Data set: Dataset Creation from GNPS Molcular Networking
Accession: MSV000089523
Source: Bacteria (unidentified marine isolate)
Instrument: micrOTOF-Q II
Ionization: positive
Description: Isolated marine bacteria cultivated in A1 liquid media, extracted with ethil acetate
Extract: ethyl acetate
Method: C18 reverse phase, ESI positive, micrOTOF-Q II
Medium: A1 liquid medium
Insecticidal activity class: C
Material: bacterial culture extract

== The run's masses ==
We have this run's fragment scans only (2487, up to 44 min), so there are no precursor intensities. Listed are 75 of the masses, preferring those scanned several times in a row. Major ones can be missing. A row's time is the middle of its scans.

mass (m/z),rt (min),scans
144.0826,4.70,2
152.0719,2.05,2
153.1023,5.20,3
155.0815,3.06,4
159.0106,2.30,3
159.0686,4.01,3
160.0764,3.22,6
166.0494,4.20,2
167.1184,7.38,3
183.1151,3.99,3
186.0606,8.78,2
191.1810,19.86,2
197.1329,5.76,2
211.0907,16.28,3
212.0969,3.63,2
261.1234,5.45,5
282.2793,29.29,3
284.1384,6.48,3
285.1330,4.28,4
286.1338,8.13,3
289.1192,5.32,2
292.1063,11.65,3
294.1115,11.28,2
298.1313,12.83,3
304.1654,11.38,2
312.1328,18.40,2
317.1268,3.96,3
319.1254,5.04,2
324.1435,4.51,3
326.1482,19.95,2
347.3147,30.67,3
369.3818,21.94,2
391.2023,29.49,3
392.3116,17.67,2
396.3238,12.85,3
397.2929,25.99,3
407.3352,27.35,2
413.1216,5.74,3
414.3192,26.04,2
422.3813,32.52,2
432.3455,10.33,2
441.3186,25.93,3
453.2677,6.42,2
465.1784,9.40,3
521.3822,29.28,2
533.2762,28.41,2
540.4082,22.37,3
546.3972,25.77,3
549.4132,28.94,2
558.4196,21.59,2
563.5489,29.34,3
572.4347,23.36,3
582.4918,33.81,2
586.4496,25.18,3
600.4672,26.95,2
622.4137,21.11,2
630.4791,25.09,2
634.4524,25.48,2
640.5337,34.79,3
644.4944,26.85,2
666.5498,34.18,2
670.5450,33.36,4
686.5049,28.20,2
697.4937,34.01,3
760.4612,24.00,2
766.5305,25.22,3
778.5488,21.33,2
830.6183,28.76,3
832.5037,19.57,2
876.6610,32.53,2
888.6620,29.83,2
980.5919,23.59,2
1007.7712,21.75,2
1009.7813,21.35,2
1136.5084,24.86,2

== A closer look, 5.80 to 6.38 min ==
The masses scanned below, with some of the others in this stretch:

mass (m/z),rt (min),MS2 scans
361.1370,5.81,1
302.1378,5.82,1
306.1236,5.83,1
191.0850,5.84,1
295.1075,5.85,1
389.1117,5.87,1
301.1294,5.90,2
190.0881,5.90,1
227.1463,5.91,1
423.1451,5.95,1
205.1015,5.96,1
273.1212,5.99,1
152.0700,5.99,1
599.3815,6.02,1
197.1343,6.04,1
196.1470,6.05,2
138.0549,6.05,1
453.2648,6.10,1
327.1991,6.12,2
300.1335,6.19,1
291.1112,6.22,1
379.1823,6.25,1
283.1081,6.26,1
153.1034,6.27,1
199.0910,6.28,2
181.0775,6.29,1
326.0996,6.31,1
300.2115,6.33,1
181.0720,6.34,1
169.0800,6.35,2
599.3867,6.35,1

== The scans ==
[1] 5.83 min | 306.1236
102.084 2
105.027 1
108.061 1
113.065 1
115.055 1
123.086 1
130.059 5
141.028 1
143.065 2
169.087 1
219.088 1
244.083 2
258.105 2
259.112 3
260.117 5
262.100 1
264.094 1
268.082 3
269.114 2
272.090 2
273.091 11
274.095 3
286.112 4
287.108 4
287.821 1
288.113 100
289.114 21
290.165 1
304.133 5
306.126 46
Ion formula probably C18H16N3O2+.
Peak assignments: 130.059 C4H8N3O2+ (C14H8 lost) | 260.117 C17H14N3+ (CH2O2 lost) | 288.113 C18H14N3O+ (H2O lost)

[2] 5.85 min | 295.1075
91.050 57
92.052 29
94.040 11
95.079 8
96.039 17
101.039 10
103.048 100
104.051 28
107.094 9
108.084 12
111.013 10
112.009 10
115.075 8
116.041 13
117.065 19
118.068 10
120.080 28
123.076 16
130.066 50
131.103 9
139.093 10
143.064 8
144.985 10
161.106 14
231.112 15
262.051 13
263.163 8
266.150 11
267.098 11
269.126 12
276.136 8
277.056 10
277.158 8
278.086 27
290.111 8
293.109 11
By mass alone: 103.048 C3H7N2O2+. Ranked ion formulas (unconfirmed): C17H15N2O3+, score 0.38. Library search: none.

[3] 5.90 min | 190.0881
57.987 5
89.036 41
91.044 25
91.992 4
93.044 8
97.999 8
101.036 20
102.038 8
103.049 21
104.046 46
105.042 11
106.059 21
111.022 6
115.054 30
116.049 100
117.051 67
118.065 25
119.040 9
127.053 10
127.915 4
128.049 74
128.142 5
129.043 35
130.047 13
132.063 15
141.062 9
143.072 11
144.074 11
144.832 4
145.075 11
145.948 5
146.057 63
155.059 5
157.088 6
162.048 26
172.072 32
Mass differences fit C2H5NO2 to 115.054. Formula: undetermined. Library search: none.

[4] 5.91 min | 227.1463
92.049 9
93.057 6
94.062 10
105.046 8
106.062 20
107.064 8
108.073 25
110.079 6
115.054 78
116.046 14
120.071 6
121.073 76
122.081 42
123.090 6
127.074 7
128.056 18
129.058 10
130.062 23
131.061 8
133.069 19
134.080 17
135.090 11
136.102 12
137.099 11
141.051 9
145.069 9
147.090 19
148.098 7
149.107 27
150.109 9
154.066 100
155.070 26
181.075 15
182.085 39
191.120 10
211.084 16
Formula: undetermined. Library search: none.

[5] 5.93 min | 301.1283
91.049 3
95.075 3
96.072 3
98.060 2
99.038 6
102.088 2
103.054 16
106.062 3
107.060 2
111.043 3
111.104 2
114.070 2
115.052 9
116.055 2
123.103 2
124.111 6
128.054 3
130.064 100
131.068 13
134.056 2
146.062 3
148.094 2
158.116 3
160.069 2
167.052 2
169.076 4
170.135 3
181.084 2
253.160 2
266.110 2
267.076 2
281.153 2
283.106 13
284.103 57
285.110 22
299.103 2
Ranked ion formulas (unconfirmed): C15H17N4O3+, score 0.57. If right, neutral C15H16N4O3, [M+H]+. Under C15H17N4O3+: peaks explained: 284.103 C15H14N3O3+, 130.064 C9H8N+, 115.052 C9H7+, 103.054 C8H7+. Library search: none.

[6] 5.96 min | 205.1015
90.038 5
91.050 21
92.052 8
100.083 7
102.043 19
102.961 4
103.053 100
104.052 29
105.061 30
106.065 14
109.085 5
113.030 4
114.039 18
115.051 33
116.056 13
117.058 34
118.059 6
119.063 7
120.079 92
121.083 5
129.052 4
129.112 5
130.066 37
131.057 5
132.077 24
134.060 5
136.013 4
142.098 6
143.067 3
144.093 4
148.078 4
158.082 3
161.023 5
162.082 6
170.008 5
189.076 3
The ion at 103.053 would be the monomer if this is a proton-bound dimer. Mass differences fit C3H9NO2 to 114.039. Ranked ion formulas (unconfirmed): C8H17N2O2S+, score 0.11. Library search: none.

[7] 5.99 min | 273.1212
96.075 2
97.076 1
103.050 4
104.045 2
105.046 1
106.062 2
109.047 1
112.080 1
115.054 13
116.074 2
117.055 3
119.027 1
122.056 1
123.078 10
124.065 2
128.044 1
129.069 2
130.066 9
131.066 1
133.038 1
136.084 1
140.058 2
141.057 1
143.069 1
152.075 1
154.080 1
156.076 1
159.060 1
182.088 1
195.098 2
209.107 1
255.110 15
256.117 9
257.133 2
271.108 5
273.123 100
Mass differences fit H2O to 255.110. By mass alone: 97.076 C5H9N2+. Formula: undetermined. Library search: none.

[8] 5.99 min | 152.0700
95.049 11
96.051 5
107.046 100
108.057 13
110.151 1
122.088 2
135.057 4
Ion formula C8H10NO2+; adduct and structure open. Much of the strong signal is not assigned to this ion.

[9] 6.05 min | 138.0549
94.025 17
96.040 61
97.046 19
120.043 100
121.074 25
Ion formula C7H8NO2+; adduct and structure open.

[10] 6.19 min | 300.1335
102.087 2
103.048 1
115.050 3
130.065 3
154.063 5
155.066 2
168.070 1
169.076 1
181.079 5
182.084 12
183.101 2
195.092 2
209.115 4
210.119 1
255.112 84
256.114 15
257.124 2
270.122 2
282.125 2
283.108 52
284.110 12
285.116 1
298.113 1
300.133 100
C16H18N3O3+; most likely C16H17N3O3 as [M+H]+. No structure assigned.
Peak assignments: 115.050 C4H7N2O2+ (C12H11NO lost) | 154.063 C11H8N+ (C5H10N2O3 lost) | 255.112 C15H15N2O2+ (CH3NO lost) | 283.108 C16H15N2O3+ (NH3 lost) | 300.133 C16H18N3O3+ precursor

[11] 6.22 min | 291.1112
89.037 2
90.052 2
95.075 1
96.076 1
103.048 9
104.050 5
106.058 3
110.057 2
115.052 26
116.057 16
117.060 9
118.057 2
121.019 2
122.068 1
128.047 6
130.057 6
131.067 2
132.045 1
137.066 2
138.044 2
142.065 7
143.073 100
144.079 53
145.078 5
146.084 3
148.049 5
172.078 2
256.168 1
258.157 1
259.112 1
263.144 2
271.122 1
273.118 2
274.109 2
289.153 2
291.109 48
Ion formula probably C18H15N2O2+.
Chance of each structure: O=C1c2ccccc2C(=O)N1CCc1c[nH]c2ccccc12 as [M+H]+ 0.12 | 2-[2-(1H-indol-3-yl)ethylcarbamoyl]benzoic acid, O=C(O)c1ccccc1C(=O)NCCc1c[nH]c2ccccc12 as [M+H-H2O]+ 0.04 | not listed 0.84
Peak assignments: 103.048 C3H7N2O2+ (C15H8 lost) | 104.050 C7H6N+ (C11H9NO2 lost) | 115.052 C9H7+ (C9H8N2O2 lost) | 128.047 C9H6N+ (C9H9NO2 lost) | 142.065 C10H8N+ (C8H7NO2 lost) | 144.079 C10H10N+ (C8H5NO2 lost) | 291.109 C18H15N2O2+ precursor

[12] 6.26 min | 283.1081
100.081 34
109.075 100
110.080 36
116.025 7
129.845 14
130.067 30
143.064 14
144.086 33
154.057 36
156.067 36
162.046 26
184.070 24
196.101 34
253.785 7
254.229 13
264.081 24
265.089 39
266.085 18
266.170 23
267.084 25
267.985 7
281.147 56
Elutes with scan 10, and together they fit one molecule, C16H17N3O3, as [M+H]+ there and [M+H-NH3]+ here. The ion is then C16H15N2O3+.

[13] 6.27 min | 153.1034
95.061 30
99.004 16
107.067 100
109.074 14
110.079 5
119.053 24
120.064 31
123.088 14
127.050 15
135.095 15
By mass alone: 95.061 C5H7N2+. Formula: undetermined. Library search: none.

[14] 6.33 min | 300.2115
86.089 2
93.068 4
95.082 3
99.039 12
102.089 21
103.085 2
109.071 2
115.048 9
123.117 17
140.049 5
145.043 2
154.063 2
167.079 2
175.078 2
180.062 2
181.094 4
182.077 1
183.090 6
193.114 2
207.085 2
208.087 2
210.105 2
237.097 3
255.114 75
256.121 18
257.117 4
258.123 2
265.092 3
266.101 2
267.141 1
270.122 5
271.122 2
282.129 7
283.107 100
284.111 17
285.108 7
By mass alone: 123.117 C9H15+. Formula: undetermined. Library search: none.

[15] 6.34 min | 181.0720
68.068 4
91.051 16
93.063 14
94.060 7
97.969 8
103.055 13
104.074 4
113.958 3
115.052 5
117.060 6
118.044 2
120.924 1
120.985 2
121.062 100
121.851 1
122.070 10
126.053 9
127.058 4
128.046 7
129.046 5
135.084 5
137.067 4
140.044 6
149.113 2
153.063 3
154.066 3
Ranked ion formulas (unconfirmed): C7H9N4O2+, score 0.14. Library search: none.

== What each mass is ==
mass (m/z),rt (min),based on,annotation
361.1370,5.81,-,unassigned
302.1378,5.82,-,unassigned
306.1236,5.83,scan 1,tentatively C18H16N3O2+
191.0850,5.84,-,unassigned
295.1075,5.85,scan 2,unassigned
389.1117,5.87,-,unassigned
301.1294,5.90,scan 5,unassigned
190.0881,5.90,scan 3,unassigned
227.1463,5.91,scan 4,unassigned
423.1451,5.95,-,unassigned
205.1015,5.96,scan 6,unassigned
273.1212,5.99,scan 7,unassigned
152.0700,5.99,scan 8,probably C8H10NO2+ (the spectrum may be mixed)
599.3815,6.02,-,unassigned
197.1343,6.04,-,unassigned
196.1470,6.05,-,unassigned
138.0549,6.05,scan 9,probably C7H8NO2+
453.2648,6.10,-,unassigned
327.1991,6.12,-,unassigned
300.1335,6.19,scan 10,probably C16H17N3O3 [M+H]+
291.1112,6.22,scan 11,tentatively C18H15N2O2+
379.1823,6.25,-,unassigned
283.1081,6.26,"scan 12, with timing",probably [M+H-NH3]+ of the molecule that gives 300.1335 (C16H17N3O3)
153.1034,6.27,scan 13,unassigned
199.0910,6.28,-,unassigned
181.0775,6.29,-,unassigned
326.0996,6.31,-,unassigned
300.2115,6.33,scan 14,unassigned
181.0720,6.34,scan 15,unassigned
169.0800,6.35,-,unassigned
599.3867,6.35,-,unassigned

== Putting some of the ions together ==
- At 6.19 min, 2 masses probably come from one molecule, C16H17N3O3: 300.1335 [M+H]+ and 283.1081 [M+H-NH3]+.